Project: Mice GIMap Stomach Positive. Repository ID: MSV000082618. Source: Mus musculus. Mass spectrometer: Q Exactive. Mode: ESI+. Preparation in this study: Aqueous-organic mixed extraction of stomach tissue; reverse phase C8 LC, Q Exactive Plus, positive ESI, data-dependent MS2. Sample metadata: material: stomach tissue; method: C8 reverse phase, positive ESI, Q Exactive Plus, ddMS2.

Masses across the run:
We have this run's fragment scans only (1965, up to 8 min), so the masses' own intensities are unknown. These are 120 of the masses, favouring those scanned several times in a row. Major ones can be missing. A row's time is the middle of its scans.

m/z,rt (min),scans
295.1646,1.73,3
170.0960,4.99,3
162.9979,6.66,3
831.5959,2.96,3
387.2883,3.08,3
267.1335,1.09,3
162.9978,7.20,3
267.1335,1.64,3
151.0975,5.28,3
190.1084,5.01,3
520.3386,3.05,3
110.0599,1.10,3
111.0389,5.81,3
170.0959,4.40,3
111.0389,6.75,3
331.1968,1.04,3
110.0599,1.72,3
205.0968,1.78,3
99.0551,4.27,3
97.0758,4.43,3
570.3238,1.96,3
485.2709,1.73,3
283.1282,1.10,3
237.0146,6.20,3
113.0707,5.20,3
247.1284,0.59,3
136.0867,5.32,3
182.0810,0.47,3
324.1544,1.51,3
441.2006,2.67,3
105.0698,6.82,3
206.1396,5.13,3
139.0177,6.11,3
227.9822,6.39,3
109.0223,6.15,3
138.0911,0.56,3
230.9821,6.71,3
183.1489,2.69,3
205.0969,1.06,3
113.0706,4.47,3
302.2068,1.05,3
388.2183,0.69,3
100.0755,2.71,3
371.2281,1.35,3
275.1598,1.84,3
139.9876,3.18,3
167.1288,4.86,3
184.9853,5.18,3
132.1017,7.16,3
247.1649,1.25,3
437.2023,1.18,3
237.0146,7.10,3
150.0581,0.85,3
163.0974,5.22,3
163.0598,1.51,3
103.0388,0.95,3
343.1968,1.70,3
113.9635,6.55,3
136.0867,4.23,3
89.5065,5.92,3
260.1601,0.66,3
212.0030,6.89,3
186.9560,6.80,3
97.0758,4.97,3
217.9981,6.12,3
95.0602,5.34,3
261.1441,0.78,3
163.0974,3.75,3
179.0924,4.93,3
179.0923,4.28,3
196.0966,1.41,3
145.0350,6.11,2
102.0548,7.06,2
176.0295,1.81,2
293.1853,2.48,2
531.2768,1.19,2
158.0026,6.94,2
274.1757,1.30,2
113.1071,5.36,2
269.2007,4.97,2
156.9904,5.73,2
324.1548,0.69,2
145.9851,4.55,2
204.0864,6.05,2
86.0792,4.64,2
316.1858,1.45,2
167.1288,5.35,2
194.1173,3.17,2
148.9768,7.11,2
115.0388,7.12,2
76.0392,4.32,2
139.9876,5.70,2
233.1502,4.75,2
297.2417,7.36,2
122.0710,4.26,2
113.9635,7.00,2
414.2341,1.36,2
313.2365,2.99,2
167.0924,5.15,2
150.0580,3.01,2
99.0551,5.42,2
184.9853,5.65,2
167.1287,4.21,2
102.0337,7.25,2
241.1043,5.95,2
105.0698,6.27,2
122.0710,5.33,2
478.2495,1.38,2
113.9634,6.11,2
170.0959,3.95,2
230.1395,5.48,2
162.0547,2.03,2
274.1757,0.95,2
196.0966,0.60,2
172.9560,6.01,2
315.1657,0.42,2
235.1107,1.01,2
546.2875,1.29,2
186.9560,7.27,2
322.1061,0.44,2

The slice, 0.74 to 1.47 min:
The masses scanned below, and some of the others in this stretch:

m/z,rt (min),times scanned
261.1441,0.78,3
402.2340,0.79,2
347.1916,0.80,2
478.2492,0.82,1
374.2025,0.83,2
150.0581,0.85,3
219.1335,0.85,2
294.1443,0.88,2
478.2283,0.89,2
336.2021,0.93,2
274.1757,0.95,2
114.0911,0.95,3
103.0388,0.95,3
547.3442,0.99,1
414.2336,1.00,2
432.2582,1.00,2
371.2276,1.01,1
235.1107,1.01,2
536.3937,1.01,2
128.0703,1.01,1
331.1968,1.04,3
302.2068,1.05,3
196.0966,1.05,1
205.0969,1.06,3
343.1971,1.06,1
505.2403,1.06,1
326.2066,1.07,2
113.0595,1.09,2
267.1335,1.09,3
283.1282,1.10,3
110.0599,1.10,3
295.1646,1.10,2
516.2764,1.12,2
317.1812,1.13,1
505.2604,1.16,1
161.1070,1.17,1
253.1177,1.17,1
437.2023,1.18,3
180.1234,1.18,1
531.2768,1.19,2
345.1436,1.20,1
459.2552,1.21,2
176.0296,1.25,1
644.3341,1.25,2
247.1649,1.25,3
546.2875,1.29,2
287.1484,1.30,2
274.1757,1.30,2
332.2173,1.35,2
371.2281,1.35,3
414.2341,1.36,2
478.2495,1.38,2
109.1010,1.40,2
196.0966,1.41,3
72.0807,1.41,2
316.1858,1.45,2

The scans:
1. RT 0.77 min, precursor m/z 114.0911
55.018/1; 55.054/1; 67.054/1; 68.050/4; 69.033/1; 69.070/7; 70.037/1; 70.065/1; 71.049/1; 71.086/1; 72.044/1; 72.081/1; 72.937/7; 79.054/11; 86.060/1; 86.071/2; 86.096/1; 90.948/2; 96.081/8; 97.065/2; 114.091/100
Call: Assigned ions: 97.065 C6H9O+, 96.081 C6H10N+, 79.054 C6H7+, 72.081 C4H10N+, 69.070 C5H9+, 68.050 C4H6N+. Ion formula C6H12NO+; adduct and structure open. Confidence 1.00.

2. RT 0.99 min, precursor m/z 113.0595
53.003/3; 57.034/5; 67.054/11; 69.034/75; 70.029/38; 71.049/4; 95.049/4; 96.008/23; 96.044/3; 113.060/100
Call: Fragments: 95.049 C6H7O+, 71.049 C4H7O+, 69.034 C4H5O+, 67.054 C5H7+, 57.034 C3H5O+, 53.003 C3HO+. Ion formula C6H9O2+; adduct and structure open. Possibly formed in the source. Confidence 1.00.

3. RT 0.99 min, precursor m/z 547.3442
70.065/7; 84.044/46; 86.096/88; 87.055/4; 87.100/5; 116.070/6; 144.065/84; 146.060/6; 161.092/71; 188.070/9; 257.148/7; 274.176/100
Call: Assigned ions: 274.176 C12H24N3O4+, 86.096 C5H12N+. Ion formula C24H47N6O8+; adduct and structure open. Confidence 0.99. Likely class: Carboxylic acids and derivatives.

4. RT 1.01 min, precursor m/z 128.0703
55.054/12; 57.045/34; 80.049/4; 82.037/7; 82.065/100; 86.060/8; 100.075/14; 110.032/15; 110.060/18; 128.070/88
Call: Fragment formulas: 110.060 C6H8NO+, 100.075 C5H10NO+, 86.060 C4H8NO+, 82.065 C5H8N+, 80.049 C5H6N+, 55.054 C4H7+. Ion formula C6H10NO2+; adduct and structure open. Confidence 1.00.

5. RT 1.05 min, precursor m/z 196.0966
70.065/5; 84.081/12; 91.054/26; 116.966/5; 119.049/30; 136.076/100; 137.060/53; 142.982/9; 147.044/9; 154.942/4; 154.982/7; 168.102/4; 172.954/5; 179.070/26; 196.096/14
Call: Peaks explained: 137.060 C8H9O2+, 136.076 C8H10NO+. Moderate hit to Tyrosine methyl ester, COC(=O)C(N)Cc1ccc(O)cc1; C10H13NO3 as [M+H]+. The formula is firmer than the structure.

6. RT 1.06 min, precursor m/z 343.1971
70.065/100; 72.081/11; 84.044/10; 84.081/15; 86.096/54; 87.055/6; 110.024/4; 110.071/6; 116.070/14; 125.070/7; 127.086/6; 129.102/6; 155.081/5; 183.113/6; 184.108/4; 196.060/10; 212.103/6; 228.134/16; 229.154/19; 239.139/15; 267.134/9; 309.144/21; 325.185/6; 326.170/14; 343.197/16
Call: Assigned ions: 229.154 C11H21N2O3+, 86.096 C5H12N+, 70.065 C4H8N+. Ion C15H27N4O5+, likely [M+H]+ of C15H26N4O5; structure open. Confidence 0.97.
Candidates for C15H26N4O5 [M+H]+, with the chance of each:
Asn-Ile-Pro, CCC(C)C(NC(=O)C(N)CC(N)=O)C(=O)N1CCCC1C(=O)O: 0.12
Asn-Leu-Pro, CC(C)CC(NC(=O)C(N)CC(N)=O)C(=O)N1CCCC1C(=O)O: 0.05
not listed: 0.83

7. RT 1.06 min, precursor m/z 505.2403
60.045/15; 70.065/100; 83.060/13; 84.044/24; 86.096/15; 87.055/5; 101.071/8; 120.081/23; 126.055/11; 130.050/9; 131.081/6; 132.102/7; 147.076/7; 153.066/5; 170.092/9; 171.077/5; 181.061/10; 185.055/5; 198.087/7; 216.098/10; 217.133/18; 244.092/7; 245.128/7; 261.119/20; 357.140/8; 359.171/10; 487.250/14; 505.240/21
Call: Fragment formulas: 120.081 C8H10N+, 84.044 C4H6NO+, 70.065 C4H8N+. Ion C23H33N6O7+, likely [M+H]+ of C23H32N6O7; structure open. Confidence 0.97.
Candidates for C23H32N6O7 [M+H]+, with the chance of each:
NC(=O)CCC(NC(=O)C(CC(N)=O)NC(=O)C(Cc1ccccc1)NC(=O)C1CCCN1)C(=O)O (in silico): 0.19
not listed: 0.81

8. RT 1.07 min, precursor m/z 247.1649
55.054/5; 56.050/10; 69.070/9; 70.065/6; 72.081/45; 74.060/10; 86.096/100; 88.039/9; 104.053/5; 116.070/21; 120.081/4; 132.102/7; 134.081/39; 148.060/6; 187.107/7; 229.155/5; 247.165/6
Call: Assigned ions: 134.081 C5H12NO3+, 116.070 C5H10NO2+, 86.096 C5H12N+, 74.060 C3H8NO+, 72.081 C4H10N+, 56.050 C3H6N+. Ion formula C11H23N2O4+; adduct and structure open. Confidence 1.00.

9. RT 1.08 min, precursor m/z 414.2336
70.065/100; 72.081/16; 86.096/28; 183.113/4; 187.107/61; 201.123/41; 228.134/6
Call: Ion C18H32N5O6+, likely [M+H]+ of C18H31N5O6; structure open. Confidence 0.97.
Candidates for C18H31N5O6 [M+H]+, with the chance of each:
CC(C)CC(N)C(=O)NC(CC(N)=O)C(=O)N1CCCC1C(=O)NC(C)C(=O)O (in silico): 0.11
CCC(C)C(N)C(=O)NC(CC(N)=O)C(=O)N1CCCC1C(=O)NC(C)C(=O)O (in silico): 0.05
not listed: 0.84

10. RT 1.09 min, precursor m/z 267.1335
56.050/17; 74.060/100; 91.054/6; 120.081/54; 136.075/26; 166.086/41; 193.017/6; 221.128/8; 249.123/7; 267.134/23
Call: Fragments: 166.086 C9H12NO2+, 136.075 C8H10NO+, 120.081 C8H10N+, 74.060 C3H8NO+. Neutral formula C13H18N2O4 ([M+H]+); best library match H-Thr-Phe-OH, SMILES C(=O)(NC(Cc1ccccc1)C(=O)O)C(N)C(C)O.

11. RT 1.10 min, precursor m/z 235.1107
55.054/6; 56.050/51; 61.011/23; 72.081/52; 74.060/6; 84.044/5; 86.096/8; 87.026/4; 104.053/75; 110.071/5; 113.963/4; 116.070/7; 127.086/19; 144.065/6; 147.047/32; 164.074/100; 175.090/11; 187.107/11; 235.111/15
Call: Ion C9H19N2O3S+, likely [M+H]+ of C9H18N2O3S; structure open. Confidence 0.98.
Candidates for C9H18N2O3S [M+H]+, with the chance of each:
COC(=O)C(CCSC)NC(=O)C(C)N (in silico): 0.20
not listed: 0.80

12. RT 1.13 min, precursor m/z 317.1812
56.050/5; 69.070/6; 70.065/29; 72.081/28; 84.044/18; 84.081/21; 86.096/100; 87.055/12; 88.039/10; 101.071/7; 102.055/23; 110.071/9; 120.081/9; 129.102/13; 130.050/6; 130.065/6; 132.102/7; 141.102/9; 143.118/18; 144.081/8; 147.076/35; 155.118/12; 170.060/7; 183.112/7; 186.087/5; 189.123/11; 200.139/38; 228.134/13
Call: Assigned ions: 200.139 C9H18N3O2+, 86.096 C5H12N+. Ion C13H25N4O5+, likely [M+H]+ of C13H24N4O5; structure open. Confidence 0.93.
Candidates for C13H24N4O5 [M+H]+, with the chance of each:
Ile-Asn-Ala, CCC(C)C(N)C(=O)NC(CC(N)=O)C(=O)NC(C)C(=O)O: 0.21
Leu-Asn-Ala, CC(C)CC(N)C(=O)NC(CC(N)=O)C(=O)NC(C)C(=O)O: 0.04
not listed: 0.75

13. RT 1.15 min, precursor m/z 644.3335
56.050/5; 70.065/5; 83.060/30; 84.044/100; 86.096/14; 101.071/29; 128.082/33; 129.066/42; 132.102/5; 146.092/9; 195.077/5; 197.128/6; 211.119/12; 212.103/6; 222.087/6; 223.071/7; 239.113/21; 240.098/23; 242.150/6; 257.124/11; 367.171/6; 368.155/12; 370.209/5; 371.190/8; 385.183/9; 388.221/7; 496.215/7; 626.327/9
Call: Assigned product ions: 240.098 C10H14N3O4+, 129.066 C5H9N2O2+, 128.082 C5H10N3O+, 101.071 C4H9N2O+, 84.044 C4H6NO+, 83.060 C4H7N2+. Ion C26H46N9O10+, likely [M+H]+ of C26H45N9O10; structure open. Confidence 0.97.
Candidates for C26H45N9O10 [M+H]+, with the chance of each:
CC(C)CC(NC(=O)C(CCC(N)=O)NC(=O)C(CCC(N)=O)NC(=O)C(CCC(N)=O)NC(=O)C(N)CCC(N)=O)C(=O)O (in silico): 0.19
not listed: 0.81

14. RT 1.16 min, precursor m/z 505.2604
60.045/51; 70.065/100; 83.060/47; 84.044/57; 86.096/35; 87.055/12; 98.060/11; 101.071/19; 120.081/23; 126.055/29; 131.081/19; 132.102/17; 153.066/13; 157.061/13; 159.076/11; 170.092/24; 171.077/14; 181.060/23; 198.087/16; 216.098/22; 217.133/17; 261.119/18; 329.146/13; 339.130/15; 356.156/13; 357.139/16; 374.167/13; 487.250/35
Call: Peaks explained: 84.044 C4H6NO+, 70.065 C4H8N+, 60.045 C2H6NO+. Ion C20H37N6O9+, likely [M+H]+ of C20H36N6O9; structure open. Confidence 0.98.
Candidates for C20H36N6O9 [M+H]+, with the chance of each:
CC(C)CC(NC(=O)C(C)NC(=O)C(CO)NC(=O)C(CO)NC(=O)C(N)CCC(N)=O)C(=O)O (in silico): 0.15
not listed: 0.85

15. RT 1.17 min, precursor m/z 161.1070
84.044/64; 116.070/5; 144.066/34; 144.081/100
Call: Ion formula C10H13N2+; adduct and structure open. This ion alone may not settle the call. Confidence 0.98.

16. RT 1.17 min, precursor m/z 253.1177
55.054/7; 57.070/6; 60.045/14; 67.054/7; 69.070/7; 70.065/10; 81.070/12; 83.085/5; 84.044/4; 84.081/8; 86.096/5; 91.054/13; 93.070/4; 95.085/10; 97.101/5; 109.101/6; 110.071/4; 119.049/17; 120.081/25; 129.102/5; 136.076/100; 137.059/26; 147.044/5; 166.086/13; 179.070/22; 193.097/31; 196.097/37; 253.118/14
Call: Fragment formulas: 196.097 C10H14NO3+, 193.097 C10H13N2O2+, 136.076 C8H10NO+. Ion C12H17N2O4+, likely [M+H]+ of C12H16N2O4; structure open. Confidence 0.97.

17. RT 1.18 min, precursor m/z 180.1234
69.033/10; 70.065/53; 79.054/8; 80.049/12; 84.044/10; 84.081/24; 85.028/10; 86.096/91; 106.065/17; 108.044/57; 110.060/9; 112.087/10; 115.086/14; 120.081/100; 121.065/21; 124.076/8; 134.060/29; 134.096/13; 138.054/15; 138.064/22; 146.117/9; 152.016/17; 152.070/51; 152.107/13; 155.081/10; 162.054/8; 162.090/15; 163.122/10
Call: Fragments with one fitting formula: 152.107 C9H14NO+, 134.096 C9H12N+, 115.086 C5H11N2O+, 112.087 C5H10N3+, 86.096 C5H12N+.

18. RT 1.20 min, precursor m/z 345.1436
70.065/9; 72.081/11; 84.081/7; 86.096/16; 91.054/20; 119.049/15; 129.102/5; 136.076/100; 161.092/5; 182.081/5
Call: Marker ions: 136.076 tyrosine immonium, 91.054 benzyl/tropylium. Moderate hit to Tyr-Tyr, NC(Cc1ccc(O)cc1)C(O)=NC(Cc1ccc(O)cc1)C(=O)O; C18H20N2O5 as [M+H]+. The formula is firmer than the structure.

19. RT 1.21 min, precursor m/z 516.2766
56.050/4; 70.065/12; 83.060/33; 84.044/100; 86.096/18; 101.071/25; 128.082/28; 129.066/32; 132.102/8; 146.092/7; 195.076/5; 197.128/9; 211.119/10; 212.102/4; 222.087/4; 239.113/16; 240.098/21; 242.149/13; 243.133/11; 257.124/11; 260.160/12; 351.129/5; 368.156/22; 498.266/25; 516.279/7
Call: Assigned product ions: 129.066 C5H9N2O2+, 84.044 C4H6NO+, 83.060 C4H7N2+. Ion C21H38N7O8+, likely [M+H]+ of C21H37N7O8; structure open. Confidence 0.95. Likely class: Polypeptides.
Candidates for C21H37N7O8 [M+H]+, with the chance of each:
CC(C)CC(NC(=O)C(CCC(N)=O)NC(=O)C(CCC(N)=O)NC(=O)C(N)CCC(N)=O)C(=O)O (in silico): 0.07
CCC(C)C(NC(=O)C(CCC(N)=O)NC(=O)C(CCC(N)=O)NC(=O)C(N)CCC(N)=O)C(=O)O (in silico): 0.05
not listed: 0.88

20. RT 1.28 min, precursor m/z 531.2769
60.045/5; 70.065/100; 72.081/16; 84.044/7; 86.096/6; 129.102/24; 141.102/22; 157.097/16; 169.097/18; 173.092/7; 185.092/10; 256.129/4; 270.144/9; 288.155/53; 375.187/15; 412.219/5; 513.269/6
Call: Tentative composition C22H39N6O9+. This ion alone may not settle the call. Confidence 0.67.

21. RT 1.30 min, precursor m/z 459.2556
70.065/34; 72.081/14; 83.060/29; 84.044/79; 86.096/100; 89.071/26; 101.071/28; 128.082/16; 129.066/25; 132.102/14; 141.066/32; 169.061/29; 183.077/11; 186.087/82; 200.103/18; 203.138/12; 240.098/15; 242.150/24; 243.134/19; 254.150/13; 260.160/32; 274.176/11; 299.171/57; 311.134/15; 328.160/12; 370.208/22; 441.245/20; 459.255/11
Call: Peaks explained: 299.171 C13H23N4O4+, 186.087 C7H12N3O3+, 86.096 C5H12N+, 84.044 C4H6NO+. Ion C19H35N6O7+, likely [M+H]+ of C19H34N6O7; structure open. Confidence 0.92.

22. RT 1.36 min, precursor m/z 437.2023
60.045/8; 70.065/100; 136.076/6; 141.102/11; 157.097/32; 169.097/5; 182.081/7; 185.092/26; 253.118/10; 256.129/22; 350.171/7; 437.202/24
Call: Ion C20H29N4O7+, likely [M+H]+ of C20H28N4O7; structure open. Confidence 1.00. Likely class: Polypeptides.
Candidates for C20H28N4O7 [M+H]+, with the chance of each:
CC(NC(=O)C1CCCN1C(=O)C(N)CO)C(=O)NC(Cc1ccc(O)cc1)C(=O)O (in silico): 0.22
not listed: 0.78

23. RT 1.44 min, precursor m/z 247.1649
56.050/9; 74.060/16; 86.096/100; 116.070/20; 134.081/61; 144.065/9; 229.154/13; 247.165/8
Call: Peaks explained: 134.081 C5H12NO3+, 116.070 C5H10NO2+, 86.096 C5H12N+. Ion C11H23N2O4+, likely [M+H]+ of C11H22N2O4; structure open. Confidence 1.00. Likely class: Carboxylic acids and derivatives.
Candidates for C11H22N2O4 [M+H]+, with the chance of each:
CCC(C)C(N)C(=O)NC(C(=O)OC)C(C)O (in silico): 0.10
not listed: 0.90

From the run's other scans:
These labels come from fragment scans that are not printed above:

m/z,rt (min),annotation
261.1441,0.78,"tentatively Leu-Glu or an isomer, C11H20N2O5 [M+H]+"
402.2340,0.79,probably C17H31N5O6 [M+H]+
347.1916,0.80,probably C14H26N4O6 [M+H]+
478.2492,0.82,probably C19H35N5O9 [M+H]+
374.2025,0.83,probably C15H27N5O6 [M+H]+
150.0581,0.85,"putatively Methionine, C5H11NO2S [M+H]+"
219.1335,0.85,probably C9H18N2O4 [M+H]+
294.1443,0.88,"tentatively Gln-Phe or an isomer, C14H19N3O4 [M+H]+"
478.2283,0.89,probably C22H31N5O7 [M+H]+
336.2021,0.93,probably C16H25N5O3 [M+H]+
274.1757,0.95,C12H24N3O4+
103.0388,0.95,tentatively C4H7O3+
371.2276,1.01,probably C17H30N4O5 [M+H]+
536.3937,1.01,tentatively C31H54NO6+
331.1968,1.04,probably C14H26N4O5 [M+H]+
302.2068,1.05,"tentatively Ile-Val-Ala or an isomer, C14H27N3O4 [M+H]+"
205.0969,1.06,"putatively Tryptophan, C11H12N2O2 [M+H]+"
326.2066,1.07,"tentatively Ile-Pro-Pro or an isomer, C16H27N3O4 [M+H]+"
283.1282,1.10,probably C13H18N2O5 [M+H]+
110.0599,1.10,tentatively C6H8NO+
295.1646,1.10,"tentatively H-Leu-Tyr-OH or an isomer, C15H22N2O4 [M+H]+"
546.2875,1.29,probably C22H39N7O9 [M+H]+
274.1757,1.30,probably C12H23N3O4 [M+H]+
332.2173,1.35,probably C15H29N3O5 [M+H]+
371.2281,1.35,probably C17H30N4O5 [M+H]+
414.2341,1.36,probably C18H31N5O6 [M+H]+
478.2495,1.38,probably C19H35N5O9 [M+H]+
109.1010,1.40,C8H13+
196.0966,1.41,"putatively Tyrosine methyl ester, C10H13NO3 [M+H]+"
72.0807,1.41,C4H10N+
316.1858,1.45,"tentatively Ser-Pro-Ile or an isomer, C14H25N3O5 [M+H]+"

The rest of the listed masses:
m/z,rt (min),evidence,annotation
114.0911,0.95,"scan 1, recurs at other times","C6H12NO+ (perhaps background, or a peak's tail)"
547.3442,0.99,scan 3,C24H47N6O8+
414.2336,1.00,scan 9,probably C18H31N5O6 [M+H]+
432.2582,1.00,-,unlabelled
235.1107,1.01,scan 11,probably C9H18N2O3S [M+H]+
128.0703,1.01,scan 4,C6H10NO2+
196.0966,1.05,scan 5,"tentatively Tyrosine methyl ester or an isomer, C10H13NO3 [M+H]+"
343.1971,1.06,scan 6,probably C15H26N4O5 [M+H]+
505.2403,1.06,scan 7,probably C23H32N6O7 [M+H]+
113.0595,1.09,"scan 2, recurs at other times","C6H9O2+ (perhaps background, or a peak's tail)"
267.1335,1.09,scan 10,"putatively H-Thr-Phe-OH, C13H18N2O4 [M+H]+"
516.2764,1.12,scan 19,probably C21H37N7O8 [M+H]+
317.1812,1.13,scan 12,probably C13H24N4O5 [M+H]+
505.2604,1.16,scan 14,probably C20H36N6O9 [M+H]+
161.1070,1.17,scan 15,probably C10H13N2+
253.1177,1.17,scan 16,probably C12H16N2O4 [M+H]+
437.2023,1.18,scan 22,probably C20H28N4O7 [M+H]+
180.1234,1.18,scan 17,unlabelled
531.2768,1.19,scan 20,tentatively C22H39N6O9+
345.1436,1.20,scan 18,"tentatively Tyr-Tyr or an isomer, C18H20N2O5 [M+H]+"
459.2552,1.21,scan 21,probably C19H34N6O7 [M+H]+
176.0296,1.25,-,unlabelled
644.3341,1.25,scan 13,probably C26H45N9O10 [M+H]+
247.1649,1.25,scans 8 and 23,probably C11H22N2O4 [M+H]+
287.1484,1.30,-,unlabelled